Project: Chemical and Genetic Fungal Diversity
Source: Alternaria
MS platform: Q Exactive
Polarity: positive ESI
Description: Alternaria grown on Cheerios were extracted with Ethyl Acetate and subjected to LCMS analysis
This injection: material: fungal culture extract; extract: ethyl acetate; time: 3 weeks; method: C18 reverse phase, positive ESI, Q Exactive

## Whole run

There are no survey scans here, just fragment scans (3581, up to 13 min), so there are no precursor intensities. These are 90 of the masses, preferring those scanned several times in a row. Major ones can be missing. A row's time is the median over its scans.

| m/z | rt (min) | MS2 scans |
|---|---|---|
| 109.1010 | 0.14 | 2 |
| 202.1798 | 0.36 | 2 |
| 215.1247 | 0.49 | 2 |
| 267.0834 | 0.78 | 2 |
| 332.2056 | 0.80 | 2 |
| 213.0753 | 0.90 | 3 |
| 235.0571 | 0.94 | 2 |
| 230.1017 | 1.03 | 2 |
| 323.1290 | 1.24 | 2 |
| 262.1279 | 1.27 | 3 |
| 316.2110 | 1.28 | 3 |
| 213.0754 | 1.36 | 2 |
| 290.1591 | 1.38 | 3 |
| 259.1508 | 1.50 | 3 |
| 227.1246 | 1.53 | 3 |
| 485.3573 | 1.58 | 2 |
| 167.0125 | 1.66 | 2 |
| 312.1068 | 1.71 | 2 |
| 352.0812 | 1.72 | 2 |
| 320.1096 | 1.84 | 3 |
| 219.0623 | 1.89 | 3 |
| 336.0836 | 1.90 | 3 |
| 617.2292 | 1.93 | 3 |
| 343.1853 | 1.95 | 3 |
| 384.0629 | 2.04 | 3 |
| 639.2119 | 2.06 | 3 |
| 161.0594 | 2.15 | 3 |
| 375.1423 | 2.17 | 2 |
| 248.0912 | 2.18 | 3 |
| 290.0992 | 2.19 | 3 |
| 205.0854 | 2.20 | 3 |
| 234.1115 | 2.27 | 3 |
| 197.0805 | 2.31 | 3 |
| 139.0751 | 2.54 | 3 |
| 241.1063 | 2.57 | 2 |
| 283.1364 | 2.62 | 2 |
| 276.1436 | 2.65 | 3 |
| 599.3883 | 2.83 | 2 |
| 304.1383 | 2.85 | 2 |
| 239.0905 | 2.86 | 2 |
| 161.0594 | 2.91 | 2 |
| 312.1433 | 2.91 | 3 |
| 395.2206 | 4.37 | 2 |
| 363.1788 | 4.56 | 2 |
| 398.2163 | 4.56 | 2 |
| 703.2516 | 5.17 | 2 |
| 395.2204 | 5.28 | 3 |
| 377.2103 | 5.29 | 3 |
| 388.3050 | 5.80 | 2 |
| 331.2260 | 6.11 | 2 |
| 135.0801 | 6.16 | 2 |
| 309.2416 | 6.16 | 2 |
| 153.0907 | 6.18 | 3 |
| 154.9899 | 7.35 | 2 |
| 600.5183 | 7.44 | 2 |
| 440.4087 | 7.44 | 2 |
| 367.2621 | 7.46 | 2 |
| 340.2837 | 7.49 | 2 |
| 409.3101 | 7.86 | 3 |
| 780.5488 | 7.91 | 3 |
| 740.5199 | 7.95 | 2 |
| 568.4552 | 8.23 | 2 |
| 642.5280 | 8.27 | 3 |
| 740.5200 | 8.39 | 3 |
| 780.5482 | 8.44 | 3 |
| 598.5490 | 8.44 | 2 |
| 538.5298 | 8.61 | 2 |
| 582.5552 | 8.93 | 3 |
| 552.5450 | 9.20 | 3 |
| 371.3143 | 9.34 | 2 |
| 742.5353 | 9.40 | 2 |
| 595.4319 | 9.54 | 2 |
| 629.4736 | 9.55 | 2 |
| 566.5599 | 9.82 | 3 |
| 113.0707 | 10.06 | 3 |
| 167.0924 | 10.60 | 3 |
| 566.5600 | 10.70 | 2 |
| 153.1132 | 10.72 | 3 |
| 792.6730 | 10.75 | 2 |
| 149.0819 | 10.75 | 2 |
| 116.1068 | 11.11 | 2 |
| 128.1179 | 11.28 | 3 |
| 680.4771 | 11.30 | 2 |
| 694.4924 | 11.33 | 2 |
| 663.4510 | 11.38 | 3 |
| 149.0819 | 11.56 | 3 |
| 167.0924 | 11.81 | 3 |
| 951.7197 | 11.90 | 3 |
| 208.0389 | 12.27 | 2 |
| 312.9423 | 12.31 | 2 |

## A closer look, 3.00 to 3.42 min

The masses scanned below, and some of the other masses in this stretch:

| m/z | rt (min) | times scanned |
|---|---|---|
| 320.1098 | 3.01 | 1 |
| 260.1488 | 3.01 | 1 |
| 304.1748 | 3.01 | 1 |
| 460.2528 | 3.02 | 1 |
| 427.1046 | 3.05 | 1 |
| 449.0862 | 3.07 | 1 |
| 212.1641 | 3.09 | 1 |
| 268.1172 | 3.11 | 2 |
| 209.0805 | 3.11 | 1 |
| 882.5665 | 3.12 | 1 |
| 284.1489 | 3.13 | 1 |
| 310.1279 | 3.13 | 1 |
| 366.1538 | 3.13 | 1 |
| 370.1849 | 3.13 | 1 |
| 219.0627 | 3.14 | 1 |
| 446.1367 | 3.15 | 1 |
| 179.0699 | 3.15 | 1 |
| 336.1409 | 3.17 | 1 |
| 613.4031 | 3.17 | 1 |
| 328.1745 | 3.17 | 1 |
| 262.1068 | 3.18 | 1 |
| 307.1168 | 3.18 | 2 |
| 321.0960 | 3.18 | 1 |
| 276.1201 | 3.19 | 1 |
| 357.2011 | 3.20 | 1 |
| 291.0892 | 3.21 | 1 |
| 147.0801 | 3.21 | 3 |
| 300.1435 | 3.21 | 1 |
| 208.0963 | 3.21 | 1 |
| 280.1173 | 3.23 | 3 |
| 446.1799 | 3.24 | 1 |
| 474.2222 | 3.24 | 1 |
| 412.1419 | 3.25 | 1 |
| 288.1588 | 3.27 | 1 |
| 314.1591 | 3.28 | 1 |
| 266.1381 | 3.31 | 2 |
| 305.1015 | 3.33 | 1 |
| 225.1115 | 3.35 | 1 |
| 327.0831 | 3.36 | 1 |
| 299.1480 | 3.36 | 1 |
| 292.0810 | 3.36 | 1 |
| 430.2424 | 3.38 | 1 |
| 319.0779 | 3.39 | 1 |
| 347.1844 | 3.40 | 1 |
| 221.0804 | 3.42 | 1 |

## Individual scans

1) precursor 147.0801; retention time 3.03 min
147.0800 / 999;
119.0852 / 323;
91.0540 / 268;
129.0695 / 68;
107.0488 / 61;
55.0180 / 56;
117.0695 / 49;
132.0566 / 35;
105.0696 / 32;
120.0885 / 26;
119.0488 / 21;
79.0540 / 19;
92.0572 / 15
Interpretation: Composition C10H11O+; not identified further. (p = 1.00).
Assigned peaks:
  55.0180 C3H3O+ (loss of C7H8)
  79.0540 C6H7+ (loss of C4H4O)
  91.0540 C7H7+ (loss of C3H4O)
  105.0696 C8H9+ (loss of C2H2O)
  107.0488 C7H7O+ (loss of C3H4)
  117.0695 C9H9+ (loss of CH2O)
  119.0488 C8H7O+ (loss of C2H4)
  119.0852 C9H11+ (loss of CO)
  129.0695 C10H9+ (loss of H2O)
  132.0566 C9H8O+•
  147.0800 C10H11O+ (precursor)

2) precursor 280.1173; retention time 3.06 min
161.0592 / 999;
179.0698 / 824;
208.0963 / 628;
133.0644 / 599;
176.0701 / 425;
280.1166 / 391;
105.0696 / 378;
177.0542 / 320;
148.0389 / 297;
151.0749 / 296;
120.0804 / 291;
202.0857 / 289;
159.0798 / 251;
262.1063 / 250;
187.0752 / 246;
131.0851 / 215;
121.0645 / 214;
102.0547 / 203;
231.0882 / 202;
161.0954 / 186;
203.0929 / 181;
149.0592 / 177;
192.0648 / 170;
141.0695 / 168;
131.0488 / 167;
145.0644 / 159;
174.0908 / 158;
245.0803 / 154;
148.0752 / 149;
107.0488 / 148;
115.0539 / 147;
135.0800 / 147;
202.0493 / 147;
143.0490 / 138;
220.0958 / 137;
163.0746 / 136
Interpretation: Composition C14H18NO5+; not identified further. (p = 0.99).
Assigned peaks:
  102.0547 C4H8NO2+
  105.0696 C8H9+
  107.0488 C7H7O+
  115.0539 C9H7+
  120.0804 C8H10N+
  121.0645 C8H9O+
  131.0488 C9H7O+
  131.0851 C10H11+
  133.0644 C9H9O+
  135.0800 C9H11O+
  141.0695 C11H9+
  143.0490 C10H7O+
  145.0644 C10H9O+
  148.0389 C8H6NO2+
  148.0752 C9H10NO+
  149.0592 C9H9O2+
  151.0749 C9H11O2+
  159.0798 C11H11O+
  161.0592 C10H9O2+
  161.0954 C11H13O+
  163.0746 C10H11O2+
  174.0908 C11H12NO+
  176.0701 C10H10NO2+
  177.0542 C10H9O3+
  179.0698 C10H11O3+
  187.0752 C12H11O2+ (loss of C2H7NO3)
  192.0648 C10H10NO3+ (loss of C4H8O2)
  202.0493 C11H8NO3+
  202.0857 C12H12NO2+ (loss of C2H6O3)
  203.0929 C12H13NO2+•
  208.0963 C11H14NO3+ (loss of C3H4O2)
  220.0958 C12H14NO3+ (loss of C2H4O2)
  231.0882 C13H13NO3+•
  245.0803 C14H13O4+ (loss of H2O + NH3)
  262.1063 C14H16NO4+ (loss of H2O)
  280.1166 C14H18NO5+ (precursor)

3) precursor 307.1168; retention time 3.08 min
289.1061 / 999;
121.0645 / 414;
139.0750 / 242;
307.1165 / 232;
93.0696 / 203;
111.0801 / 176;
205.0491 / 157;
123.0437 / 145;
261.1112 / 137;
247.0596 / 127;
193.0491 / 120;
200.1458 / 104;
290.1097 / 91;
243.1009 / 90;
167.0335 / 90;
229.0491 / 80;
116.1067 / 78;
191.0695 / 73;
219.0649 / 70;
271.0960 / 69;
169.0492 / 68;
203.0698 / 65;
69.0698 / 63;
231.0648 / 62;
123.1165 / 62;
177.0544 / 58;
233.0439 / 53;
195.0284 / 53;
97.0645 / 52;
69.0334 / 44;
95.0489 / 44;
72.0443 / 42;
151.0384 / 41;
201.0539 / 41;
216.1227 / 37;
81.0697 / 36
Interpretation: C16H19O6+; most likely C16H18O6 as [M+H]+. No structure assigned. (p = 0.74).
Assigned peaks:
  69.0334 C4H5O+
  69.0698 C5H9+
  93.0696 C7H9+
  95.0489 C6H7O+
  97.0645 C6H9O+
  111.0801 C7H11O+
  121.0645 C8H9O+
  123.0437 C7H7O2+
  123.1165 C9H15+
  139.0750 C8H11O2+
  151.0384 C8H7O3+
  167.0335 C8H7O4+
  169.0492 C8H9O4+
  177.0544 C10H9O3+
  191.0695 C11H11O3+
  193.0491 C10H9O4+
  195.0284 C9H7O5+
  201.0539 C12H9O3+
  203.0698 C12H11O3+
  205.0491 C11H9O4+
  219.0649 C12H11O4+ (loss of C4H8O2)
  229.0491 C13H9O4+
  231.0648 C13H11O4+ (loss of C3H8O2)
  233.0439 C12H9O5+ (loss of C4H10O)
  243.1009 C15H15O3+ (loss of CH2O2 + H2O)
  247.0596 C13H11O5+ (loss of C3H8O)
  261.1112 C15H17O4+ (loss of CH2O2)
  271.0960 C16H15O4+ (loss of 2 H2O)
  289.1061 C16H17O5+ (loss of H2O)
  307.1165 C16H19O6+ (precursor)
Candidates for C16H18O6 [M+H]+, with the chance of each:
  13-hydroxy-10,11-dehydrocurvularin, CC1CC(O)CC=CC(=O)c2c(O)cc(O)cc2CC(=O)O1 21%
  12-hydroxy-10,11-dehydrocurvularin, CC1CCC(O)C=CC(=O)c2c(O)cc(O)cc2CC(=O)O1 4%
  other 75%

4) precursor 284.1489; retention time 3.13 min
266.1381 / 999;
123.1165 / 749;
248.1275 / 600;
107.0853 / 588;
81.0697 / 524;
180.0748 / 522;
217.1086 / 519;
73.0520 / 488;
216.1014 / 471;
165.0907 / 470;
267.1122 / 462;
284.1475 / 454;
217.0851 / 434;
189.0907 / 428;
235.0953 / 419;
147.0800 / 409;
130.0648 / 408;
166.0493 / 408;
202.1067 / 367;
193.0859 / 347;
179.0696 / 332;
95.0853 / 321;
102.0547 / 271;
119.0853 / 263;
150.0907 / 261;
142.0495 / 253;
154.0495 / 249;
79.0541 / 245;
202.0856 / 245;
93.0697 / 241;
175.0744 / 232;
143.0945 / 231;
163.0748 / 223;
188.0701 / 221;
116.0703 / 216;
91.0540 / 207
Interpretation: Tentative composition C14H22NO5+. (p = 0.80).
Assigned peaks:
  79.0541 C6H7+
  81.0697 C6H9+
  91.0540 C7H7+
  93.0697 C7H9+
  95.0853 C7H11+
  102.0547 C4H8NO2+
  107.0853 C8H11+
  116.0703 C5H10NO2+
  119.0853 C9H11+
  123.1165 C9H15+
  130.0648 C9H8N+
  142.0495 C6H8NO3+
  147.0800 C10H11O+
  150.0907 C9H12NO+
  154.0495 C7H8NO3+
  163.0748 C10H11O2+
  165.0907 C10H13O2+
  166.0493 C8H8NO3+
  175.0744 C11H11O2+
  179.0696 C10H11O3+
  188.0701 C11H10NO2+
  189.0907 C12H13O2+
  193.0859 C11H13O3+ (loss of C3H9NO2)
  202.0856 C12H12NO2+
  202.1067 C9H16NO4+ (loss of C5H6O)
  216.1014 C13H14NO2+
  217.0851 C13H13O3+
  217.1086 C13H15NO2+•
  235.0953 C13H15O4+
  248.1275 C14H18NO3+ (loss of 2 H2O)
  266.1381 C14H20NO4+ (loss of H2O)
  284.1475 C14H22NO5+ (precursor)

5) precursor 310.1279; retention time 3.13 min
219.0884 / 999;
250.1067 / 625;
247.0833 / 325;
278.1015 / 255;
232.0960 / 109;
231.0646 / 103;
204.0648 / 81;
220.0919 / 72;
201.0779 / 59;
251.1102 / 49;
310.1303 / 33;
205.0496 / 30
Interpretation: C15H20NO6+; most likely C15H19NO6 as [M+H]+. No structure assigned. (p = 0.94).
Assigned peaks:
  204.0648 C11H10NO3+
  219.0884 C12H13NO3+•
  231.0646 C13H11O4+
  232.0960 C13H14NO3+ (loss of C2H6O3)
  247.0833 C13H13NO4+•
  250.1067 C13H16NO4+ (loss of C2H4O2)
  278.1015 C14H16NO5+ (loss of CH4O)
  310.1303 C15H20NO6+ (precursor)

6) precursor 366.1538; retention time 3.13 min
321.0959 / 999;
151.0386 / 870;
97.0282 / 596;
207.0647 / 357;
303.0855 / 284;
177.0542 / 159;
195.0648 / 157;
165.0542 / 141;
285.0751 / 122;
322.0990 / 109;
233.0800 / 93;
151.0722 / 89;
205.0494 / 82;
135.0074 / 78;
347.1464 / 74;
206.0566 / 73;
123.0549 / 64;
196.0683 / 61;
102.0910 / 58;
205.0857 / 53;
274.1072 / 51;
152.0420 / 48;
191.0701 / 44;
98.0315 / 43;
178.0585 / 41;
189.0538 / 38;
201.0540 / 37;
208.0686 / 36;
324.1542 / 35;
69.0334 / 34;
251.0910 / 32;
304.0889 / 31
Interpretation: C18H24NO7+; most likely C18H20O7 as [M+NH4]+. No structure assigned. (p = 0.98).
Assigned peaks:
  97.0282 C5H5O2+
  151.0386 C8H7O3+
  165.0542 C9H9O3+
  177.0542 C10H9O3+
  191.0701 C11H11O3+
  195.0648 C10H11O4+
  205.0494 C11H9O4+
  205.0857 C12H13O3+
  207.0647 C11H11O4+
  233.0800 C13H13O4+
  274.1072 C15H16NO4+ (loss of C3H8O3)
  285.0751 C16H13O5+
  303.0855 C16H15O6+
  321.0959 C16H17O7+ (loss of C2H7N)

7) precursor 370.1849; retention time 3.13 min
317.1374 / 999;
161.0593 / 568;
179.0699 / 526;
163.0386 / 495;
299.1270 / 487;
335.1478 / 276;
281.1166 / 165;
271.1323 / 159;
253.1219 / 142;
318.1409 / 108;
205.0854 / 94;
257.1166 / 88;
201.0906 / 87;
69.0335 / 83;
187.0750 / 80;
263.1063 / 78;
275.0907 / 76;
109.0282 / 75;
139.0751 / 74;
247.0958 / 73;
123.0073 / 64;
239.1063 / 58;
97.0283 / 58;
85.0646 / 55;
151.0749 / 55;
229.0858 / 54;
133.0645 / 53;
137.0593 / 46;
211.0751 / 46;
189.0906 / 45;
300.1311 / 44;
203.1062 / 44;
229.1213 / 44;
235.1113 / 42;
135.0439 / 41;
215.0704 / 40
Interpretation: C18H28NO7+; most likely C18H24O7 as [M+NH4]+. No structure assigned. (p = 0.99).
Assigned peaks:
  69.0335 C4H5O+
  85.0646 C5H9O+
  97.0283 C5H5O2+
  109.0282 C6H5O2+
  133.0645 C9H9O+
  135.0439 C8H7O2+
  137.0593 C8H9O2+
  139.0751 C8H11O2+
  151.0749 C9H11O2+
  161.0593 C10H9O2+
  163.0386 C9H7O3+
  179.0699 C10H11O3+
  187.0750 C12H11O2+
  189.0906 C12H13O2+
  201.0906 C13H13O2+
  203.1062 C13H15O2+
  205.0854 C12H13O3+
  229.1213 C15H17O2+
  235.1113 C17H15O+
  239.1063 C16H15O2+
  253.1219 C17H17O2+
  257.1166 C16H17O3+
  271.1323 C17H19O3+
  275.0907 C15H15O5+
  281.1166 C18H17O3+
  299.1270 C18H19O4+
  317.1374 C18H21O5+ (loss of 2 H2O + NH3)
  335.1478 C18H23O6+ (loss of H2O + NH3)
Candidates for C18H24O7 [M+NH4]+, with the chance of each:
  CC1CC=CC(O)C(O)CCC(O)Cc2cc(O)cc(O)c2C(=O)O1 16%
  other 84%

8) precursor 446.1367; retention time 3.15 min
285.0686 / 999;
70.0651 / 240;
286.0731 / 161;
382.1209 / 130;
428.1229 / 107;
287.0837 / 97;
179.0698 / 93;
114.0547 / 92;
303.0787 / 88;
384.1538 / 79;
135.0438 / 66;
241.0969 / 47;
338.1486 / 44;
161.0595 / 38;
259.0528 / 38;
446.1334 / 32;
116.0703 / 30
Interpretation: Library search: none. Candidate ion formulas, none certain: C21H24N3O6S+, score 0.89. If right, neutral C21H23N3O6S, [M+H]+. Assuming C21H24N3O6S+: assigned product ions: 384.1538 C20H22N3O5+, 382.1209 C20H20N3O3S+, 338.1486 C19H20N3O3+, 303.0787 C15H15N2O3S+, 287.0837 C15H15N2O2S+, 285.0686 C15H13N2O2S+, 241.0969 C14H13N2O2+, 179.0698 C10H11O3+, 135.0438 C8H7O2+, 114.0547 C5H8NO2+, 70.0651 C4H8N+. Precursor loses CH2O2 + H2O to 382.1209.

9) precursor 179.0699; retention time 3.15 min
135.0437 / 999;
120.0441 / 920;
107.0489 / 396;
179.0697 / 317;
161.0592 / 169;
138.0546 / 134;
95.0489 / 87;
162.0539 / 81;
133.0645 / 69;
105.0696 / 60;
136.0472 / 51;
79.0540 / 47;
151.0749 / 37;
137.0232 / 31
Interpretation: C10H11O3+; most likely C10H10O3 as [M+H]+. No structure assigned. This scan alone may not settle the call. (p = 0.82).
Assigned peaks:
  79.0540 C6H7+
  95.0489 C6H7O+ (loss of C4H4O2)
  105.0696 C8H9+ (loss of C2H2O3)
  107.0489 C7H7O+ (loss of C3H4O2)
  133.0645 C9H9O+ (loss of CH2O2)
  135.0437 C8H7O2+ (loss of C2H4O)
  161.0592 C10H9O2+ (loss of H2O)
  179.0697 C10H11O3+ (precursor)
Candidates for C10H10O3 [M+H]+, with the chance of each:
  3-methyl-3,4-dihydro-1H-isochromene-5,8-dione, CC1CC2=C(CO1)C(=O)C=CC2=O 10%
  other 90%

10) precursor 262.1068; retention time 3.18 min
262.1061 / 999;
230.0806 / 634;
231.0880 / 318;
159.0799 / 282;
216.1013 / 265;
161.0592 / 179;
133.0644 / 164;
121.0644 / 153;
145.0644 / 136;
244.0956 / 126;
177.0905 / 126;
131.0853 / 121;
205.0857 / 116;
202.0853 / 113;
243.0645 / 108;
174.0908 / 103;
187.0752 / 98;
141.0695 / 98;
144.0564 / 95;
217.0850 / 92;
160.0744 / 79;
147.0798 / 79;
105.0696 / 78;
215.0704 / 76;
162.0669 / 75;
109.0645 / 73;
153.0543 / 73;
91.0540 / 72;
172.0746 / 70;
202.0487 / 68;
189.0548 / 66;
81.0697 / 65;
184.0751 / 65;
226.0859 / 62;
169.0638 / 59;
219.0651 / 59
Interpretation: C14H16NO4+; most likely C14H15NO4 as [M+H]+. No structure assigned. (p = 0.82).
Assigned peaks:
  81.0697 C6H9+
  91.0540 C7H7+
  105.0696 C8H9+
  109.0645 C7H9O+
  121.0644 C8H9O+
  131.0853 C10H11+
  133.0644 C9H9O+
  141.0695 C11H9+
  144.0564 C10H8O+•
  145.0644 C10H9O+
  147.0798 C10H11O+
  153.0543 C8H9O3+
  159.0799 C11H11O+
  160.0744 C10H10NO+
  161.0592 C10H9O2+
  162.0669 C10H10O2+•
  169.0638 C12H9O+ (loss of C2H7NO3)
  172.0746 C11H10NO+ (loss of C3H6O3)
  174.0908 C11H12NO+ (loss of C3H4O3)
  177.0905 C11H13O2+ (loss of C3H3NO2)
  184.0751 C12H10NO+ (loss of C2H6O3)
  187.0752 C12H11O2+ (loss of C2H5NO2)
  189.0548 C11H9O3+ (loss of C3H7NO)
  202.0487 C11H8NO3+ (loss of C3H8O)
  202.0853 C12H12NO2+ (loss of C2H4O2)
  205.0857 C12H13O3+ (loss of C2H3NO)
  215.0704 C13H11O3+ (loss of CH5NO)
  216.1013 C13H14NO2+ (loss of CH2O2)
  217.0850 C13H13O3+ (loss of CH3NO)
  219.0651 C12H11O4+ (loss of C2H5N)
  226.0859 C14H12NO2+ (loss of 2 H2O)
  230.0806 C13H12NO3+ (loss of CH4O)
  231.0880 C13H13NO3+•
  244.0956 C14H14NO3+ (loss of H2O)
  262.1061 C14H16NO4+ (precursor)

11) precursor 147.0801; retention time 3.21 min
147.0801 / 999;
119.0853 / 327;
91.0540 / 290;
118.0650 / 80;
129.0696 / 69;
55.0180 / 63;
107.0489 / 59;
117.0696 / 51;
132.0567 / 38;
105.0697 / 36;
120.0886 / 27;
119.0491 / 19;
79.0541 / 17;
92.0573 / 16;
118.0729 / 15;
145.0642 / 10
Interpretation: Composition C10H11O+; not identified further. (p = 1.00).
Assigned peaks:
  55.0180 C3H3O+ (loss of C7H8)
  79.0541 C6H7+ (loss of C4H4O)
  91.0540 C7H7+ (loss of C3H4O)
  105.0697 C8H9+ (loss of C2H2O)
  107.0489 C7H7O+ (loss of C3H4)
  117.0696 C9H9+ (loss of CH2O)
  119.0491 C8H7O+ (loss of C2H4)
  119.0853 C9H11+ (loss of CO)
  129.0696 C10H9+ (loss of H2O)
  132.0567 C9H8O+•
  147.0801 C10H11O+ (precursor)

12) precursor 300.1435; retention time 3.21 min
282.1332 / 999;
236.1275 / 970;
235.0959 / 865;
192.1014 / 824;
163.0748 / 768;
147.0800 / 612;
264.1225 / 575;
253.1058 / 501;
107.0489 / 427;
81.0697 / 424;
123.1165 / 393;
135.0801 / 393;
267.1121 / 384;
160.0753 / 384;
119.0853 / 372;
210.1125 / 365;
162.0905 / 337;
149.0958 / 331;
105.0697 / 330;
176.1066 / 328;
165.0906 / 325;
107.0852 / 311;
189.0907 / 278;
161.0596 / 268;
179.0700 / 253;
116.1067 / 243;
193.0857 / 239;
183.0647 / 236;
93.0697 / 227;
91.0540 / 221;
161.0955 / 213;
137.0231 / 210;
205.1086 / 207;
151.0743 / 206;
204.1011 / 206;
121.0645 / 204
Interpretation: C14H22NO6+; most likely C14H21NO6 as [M+H]+. No structure assigned. (p = 0.91).
Assigned peaks:
  81.0697 C6H9+
  91.0540 C7H7+
  93.0697 C7H9+
  105.0697 C8H9+
  107.0489 C7H7O+
  107.0852 C8H11+
  116.1067 C6H14NO+
  119.0853 C9H11+
  121.0645 C8H9O+
  123.1165 C9H15+
  135.0801 C9H11O+
  137.0231 C7H5O3+
  147.0800 C10H11O+
  149.0958 C10H13O+
  151.0743 C9H11O2+
  160.0753 C10H10NO+
  161.0596 C10H9O2+
  161.0955 C11H13O+
  162.0905 C10H12NO+
  163.0748 C10H11O2+
  165.0906 C10H13O2+
  176.1066 C11H14NO+
  179.0700 C10H11O3+
  183.0647 C9H11O4+
  189.0907 C12H13O2+
  192.1014 C11H14NO2+
  193.0857 C11H13O3+
  204.1011 C12H14NO2+
  205.1086 C12H15NO2+•
  210.1125 C11H16NO3+ (loss of C3H6O3)
  235.0959 C13H15O4+
  236.1275 C13H18NO3+ (loss of CH2O2 + H2O)
  253.1058 C13H17O5+ (loss of CH5NO)
  264.1225 C14H18NO4+ (loss of 2 H2O)
  282.1332 C14H20NO5+ (loss of H2O)

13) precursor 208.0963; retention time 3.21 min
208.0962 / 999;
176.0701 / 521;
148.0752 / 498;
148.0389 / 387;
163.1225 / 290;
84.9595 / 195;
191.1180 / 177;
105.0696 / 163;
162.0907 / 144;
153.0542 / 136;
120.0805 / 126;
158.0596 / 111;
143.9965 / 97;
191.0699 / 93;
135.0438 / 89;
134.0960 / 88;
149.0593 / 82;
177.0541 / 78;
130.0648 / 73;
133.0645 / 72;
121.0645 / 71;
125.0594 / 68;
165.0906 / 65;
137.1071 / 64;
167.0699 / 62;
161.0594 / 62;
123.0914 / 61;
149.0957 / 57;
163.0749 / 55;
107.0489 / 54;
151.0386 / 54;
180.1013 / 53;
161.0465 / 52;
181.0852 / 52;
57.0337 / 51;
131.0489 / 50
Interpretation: Composition C11H14NO3+; not identified further. (p = 0.97).
Assigned peaks:
  57.0337 C3H5O+
  105.0696 C8H9+
  107.0489 C7H7O+
  120.0805 C8H10N+ (loss of C3H4O3)
  121.0645 C8H9O+ (loss of C3H5NO2)
  125.0594 C7H9O2+ (loss of C4H5NO)
  130.0648 C9H8N+ (loss of C2H6O3)
  131.0489 C9H7O+ (loss of C2H7NO2)
  133.0645 C9H9O+ (loss of C2H5NO2)
  134.0960 C9H12N+ (loss of C2H2O3)
  135.0438 C8H7O2+ (loss of C3H7NO)
  148.0389 C8H6NO2+ (loss of C3H8O)
  148.0752 C9H10NO+ (loss of C2H4O2)
  149.0593 C9H9O2+ (loss of C2H5NO)
  149.0957 C10H13O+ (loss of CHNO2)
  151.0386 C8H7O3+ (loss of C3H7N)
  153.0542 C8H9O3+ (loss of C3H5N)
  158.0596 C10H8NO+
  161.0465 C9H7NO2+•
  161.0594 C10H9O2+ (loss of CH5NO)
  162.0907 C10H12NO+ (loss of CH2O2)
  163.0749 C10H11O2+ (loss of CH3NO)
  165.0906 C10H13O2+ (loss of HNCO)
  167.0699 C9H11O3+ (loss of C2H3N)
  176.0701 C10H10NO2+ (loss of CH4O)
  177.0541 C10H9O3+ (loss of CH5N)
  180.1013 C10H14NO2+ (loss of CO)
  181.0852 C10H13O3+ (loss of HCN)
  191.0699 C11H11O3+ (loss of NH3)
  208.0962 C11H14NO3+ (precursor)

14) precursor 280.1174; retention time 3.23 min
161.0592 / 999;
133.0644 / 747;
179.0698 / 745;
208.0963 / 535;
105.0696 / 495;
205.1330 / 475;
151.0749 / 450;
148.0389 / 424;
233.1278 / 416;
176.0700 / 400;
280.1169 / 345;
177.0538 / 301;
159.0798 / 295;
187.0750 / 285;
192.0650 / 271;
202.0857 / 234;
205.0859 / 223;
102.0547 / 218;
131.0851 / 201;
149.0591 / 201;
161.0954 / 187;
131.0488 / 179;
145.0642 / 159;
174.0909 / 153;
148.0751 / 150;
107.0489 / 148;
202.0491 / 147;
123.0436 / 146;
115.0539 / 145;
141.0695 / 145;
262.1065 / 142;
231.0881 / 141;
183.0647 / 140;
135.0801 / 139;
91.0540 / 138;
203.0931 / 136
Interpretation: Composition C14H18NO5+; not identified further. (p = 0.99).
Assigned peaks:
  91.0540 C7H7+
  102.0547 C4H8NO2+
  105.0696 C8H9+
  107.0489 C7H7O+
  115.0539 C9H7+
  123.0436 C7H7O2+
  131.0488 C9H7O+
  131.0851 C10H11+
  133.0644 C9H9O+
  135.0801 C9H11O+
  141.0695 C11H9+
  145.0642 C10H9O+
  148.0389 C8H6NO2+
  148.0751 C9H10NO+
  149.0591 C9H9O2+
  151.0749 C9H11O2+
  159.0798 C11H11O+
  161.0592 C10H9O2+
  161.0954 C11H13O+
  174.0909 C11H12NO+
  176.0700 C10H10NO2+
  177.0538 C10H9O3+
  179.0698 C10H11O3+
  183.0647 C9H11O4+ (loss of C5H7NO)
  187.0750 C12H11O2+ (loss of C2H7NO3)
  192.0650 C10H10NO3+ (loss of C4H8O2)
  202.0491 C11H8NO3+
  202.0857 C12H12NO2+ (loss of C2H6O3)
  203.0931 C12H13NO2+•
  205.0859 C12H13O3+ (loss of C2H5NO2)
  208.0963 C11H14NO3+ (loss of C3H4O2)
  231.0881 C13H13NO3+•
  262.1065 C14H16NO4+ (loss of H2O)
  280.1169 C14H18NO5+ (precursor)

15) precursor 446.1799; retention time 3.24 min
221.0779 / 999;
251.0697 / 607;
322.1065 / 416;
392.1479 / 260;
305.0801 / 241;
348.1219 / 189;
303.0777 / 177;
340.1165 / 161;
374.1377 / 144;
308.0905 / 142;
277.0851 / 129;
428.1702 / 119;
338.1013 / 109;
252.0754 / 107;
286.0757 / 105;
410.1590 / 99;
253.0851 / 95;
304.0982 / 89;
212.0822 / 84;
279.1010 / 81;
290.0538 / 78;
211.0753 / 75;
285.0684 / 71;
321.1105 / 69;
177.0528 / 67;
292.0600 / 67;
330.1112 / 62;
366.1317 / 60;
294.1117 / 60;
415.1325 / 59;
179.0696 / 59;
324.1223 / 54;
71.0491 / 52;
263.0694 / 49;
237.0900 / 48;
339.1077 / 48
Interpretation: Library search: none. No formula scored well. Precursor loses H2O to 428.1702, 3 H2O to 392.1479. Fragments with one fitting formula: 71.0491 C4H7O+.

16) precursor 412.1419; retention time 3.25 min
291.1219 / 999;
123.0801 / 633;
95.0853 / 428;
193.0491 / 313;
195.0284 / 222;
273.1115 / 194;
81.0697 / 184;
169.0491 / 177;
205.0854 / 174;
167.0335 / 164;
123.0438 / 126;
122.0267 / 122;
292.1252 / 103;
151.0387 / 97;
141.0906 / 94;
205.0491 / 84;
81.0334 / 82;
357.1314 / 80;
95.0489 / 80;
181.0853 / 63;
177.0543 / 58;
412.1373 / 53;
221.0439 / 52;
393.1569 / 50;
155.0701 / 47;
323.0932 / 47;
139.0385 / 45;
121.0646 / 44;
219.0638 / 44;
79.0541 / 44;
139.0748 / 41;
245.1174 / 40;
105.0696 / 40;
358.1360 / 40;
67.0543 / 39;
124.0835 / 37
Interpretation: C19H26NO7S+; most likely C19H25NO7S as [M+H]+. No structure assigned. (p = 0.97). Class: Macrolides and analogues.
Assigned peaks:
  79.0541 C6H7+
  81.0334 C5H5O+
  81.0697 C6H9+
  95.0489 C6H7O+
  95.0853 C7H11+
  121.0646 C8H9O+
  122.0267 C3H8NO2S+
  123.0438 C7H7O2+
  123.0801 C8H11O+
  139.0385 C7H7O3+
  139.0748 C8H11O2+
  141.0906 C8H13O2+
  151.0387 C8H7O3+
  155.0701 C8H11O3+
  167.0335 C8H7O4+
  169.0491 C8H9O4+
  177.0543 C10H9O3+
  181.0853 C10H13O3+
  193.0491 C10H9O4+
  195.0284 C9H7O5+
  205.0491 C11H9O4+
  205.0854 C12H13O3+
  219.0638 C12H11O4+
  221.0439 C11H9O5+
  245.1174 C15H17O3+
  273.1115 C16H17O4+
  291.1219 C16H19O5+
  323.0932 C16H19O5S+ (loss of C3H7NO2)
  412.1373 C19H26NO7S+ (precursor)
Candidates for C19H25NO7S [M+H]+, with the chance of each:
  CC1CCCC(SCC(N)C(=O)O)CC(=O)c2c(O)cc(O)cc2CC(=O)O1 (in silico) 22%
  other 78%

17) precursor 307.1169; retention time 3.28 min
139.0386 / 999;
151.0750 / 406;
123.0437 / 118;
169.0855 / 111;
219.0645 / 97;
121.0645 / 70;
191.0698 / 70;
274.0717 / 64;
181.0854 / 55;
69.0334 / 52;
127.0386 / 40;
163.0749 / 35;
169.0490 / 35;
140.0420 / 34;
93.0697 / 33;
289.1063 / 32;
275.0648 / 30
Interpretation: Composition C16H19O6+; not identified further. (p = 0.99).
Assigned peaks:
  69.0334 C4H5O+
  121.0645 C8H9O+
  123.0437 C7H7O2+
  139.0386 C7H7O3+
  151.0750 C9H11O2+
  169.0855 C9H13O3+
  181.0854 C10H13O3+
  191.0698 C11H11O3+
  219.0645 C12H11O4+ (loss of C4H8O2)

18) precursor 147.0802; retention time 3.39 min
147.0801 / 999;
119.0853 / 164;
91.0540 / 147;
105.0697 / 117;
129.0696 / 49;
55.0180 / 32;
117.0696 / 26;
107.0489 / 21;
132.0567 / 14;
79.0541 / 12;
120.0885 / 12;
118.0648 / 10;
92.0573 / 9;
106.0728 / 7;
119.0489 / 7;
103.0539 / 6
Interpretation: Composition C10H11O+; not identified further. (p = 1.00).
Assigned peaks:
  55.0180 C3H3O+ (loss of C7H8)
  79.0541 C6H7+ (loss of C4H4O)
  91.0540 C7H7+ (loss of C3H4O)
  105.0697 C8H9+ (loss of C2H2O)
  107.0489 C7H7O+ (loss of C3H4)
  117.0696 C9H9+ (loss of CH2O)
  119.0489 C8H7O+ (loss of C2H4)
  119.0853 C9H11+ (loss of CO)
  129.0696 C10H9+ (loss of H2O)
  147.0801 C10H11O+ (precursor)

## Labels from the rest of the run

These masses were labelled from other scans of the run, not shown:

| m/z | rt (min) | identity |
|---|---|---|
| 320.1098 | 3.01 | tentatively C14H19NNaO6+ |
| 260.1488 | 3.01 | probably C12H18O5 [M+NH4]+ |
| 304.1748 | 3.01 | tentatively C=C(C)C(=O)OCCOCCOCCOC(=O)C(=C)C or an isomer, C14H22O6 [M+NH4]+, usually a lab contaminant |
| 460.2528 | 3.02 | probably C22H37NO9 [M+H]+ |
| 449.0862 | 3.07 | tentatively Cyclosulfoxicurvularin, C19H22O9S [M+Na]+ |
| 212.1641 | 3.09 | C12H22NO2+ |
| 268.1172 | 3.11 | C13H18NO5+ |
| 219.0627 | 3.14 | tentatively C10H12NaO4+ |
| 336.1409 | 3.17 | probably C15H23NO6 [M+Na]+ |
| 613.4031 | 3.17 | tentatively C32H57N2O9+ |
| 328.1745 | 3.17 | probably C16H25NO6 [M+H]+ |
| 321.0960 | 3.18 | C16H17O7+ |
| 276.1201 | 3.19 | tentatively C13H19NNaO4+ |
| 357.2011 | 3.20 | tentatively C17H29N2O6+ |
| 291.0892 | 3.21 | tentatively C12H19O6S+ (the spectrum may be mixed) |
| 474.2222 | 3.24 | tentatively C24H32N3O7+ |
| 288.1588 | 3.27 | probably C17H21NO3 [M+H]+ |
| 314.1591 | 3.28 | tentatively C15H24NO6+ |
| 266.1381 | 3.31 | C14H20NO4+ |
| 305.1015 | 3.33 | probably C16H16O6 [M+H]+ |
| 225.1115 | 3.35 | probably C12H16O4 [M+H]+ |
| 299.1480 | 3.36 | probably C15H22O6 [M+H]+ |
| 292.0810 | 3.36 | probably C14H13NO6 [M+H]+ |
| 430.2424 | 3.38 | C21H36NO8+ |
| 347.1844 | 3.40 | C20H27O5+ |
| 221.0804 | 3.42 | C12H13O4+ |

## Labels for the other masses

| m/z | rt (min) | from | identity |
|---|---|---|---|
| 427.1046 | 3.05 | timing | probably [M+H]+ of the molecule that gives 449.0862 (tentatively Cyclosulfoxicurvularin) |
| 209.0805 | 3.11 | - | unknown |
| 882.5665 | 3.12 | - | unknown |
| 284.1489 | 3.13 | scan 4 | tentatively C14H22NO5+ |
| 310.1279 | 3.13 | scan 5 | probably C15H19NO6 [M+H]+ |
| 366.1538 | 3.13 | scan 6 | probably C18H20O7 [M+NH4]+ |
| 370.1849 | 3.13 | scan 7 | probably C18H24O7 [M+NH4]+ |
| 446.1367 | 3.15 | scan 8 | unknown |
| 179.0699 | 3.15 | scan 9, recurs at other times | probably C10H10O3 [M+H]+ (perhaps background, or a peak's tail) |
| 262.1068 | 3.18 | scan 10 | probably C14H15NO4 [M+H]+ |
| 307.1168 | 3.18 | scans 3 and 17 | probably C16H18O6 [M+H]+ |
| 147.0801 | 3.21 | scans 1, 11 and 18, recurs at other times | C10H11O+ (perhaps background, or a peak's tail) |
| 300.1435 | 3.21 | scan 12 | probably C14H21NO6 [M+H]+ |
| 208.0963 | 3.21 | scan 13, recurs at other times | C11H14NO3+ (perhaps background, or a peak's tail) |
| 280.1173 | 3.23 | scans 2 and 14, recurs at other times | C14H18NO5+ (perhaps background, or a peak's tail) |
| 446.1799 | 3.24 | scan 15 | unknown |
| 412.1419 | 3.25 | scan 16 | probably C19H25NO7S [M+H]+ |
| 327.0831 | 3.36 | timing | probably [M+Na]+ of the molecule that gives 305.1015 (C16H16O6) |
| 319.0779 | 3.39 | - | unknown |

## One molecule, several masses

- At 3.07 min, 2 masses probably come from one molecule, tentatively Cyclosulfoxicurvularin (C19H22O9S): 449.0862 [M+Na]+ and 427.1046 [M+H]+.
- At 3.33 min, 2 masses probably come from one molecule, C16H16O6: 305.1015 [M+H]+ and 327.0831 [M+Na]+.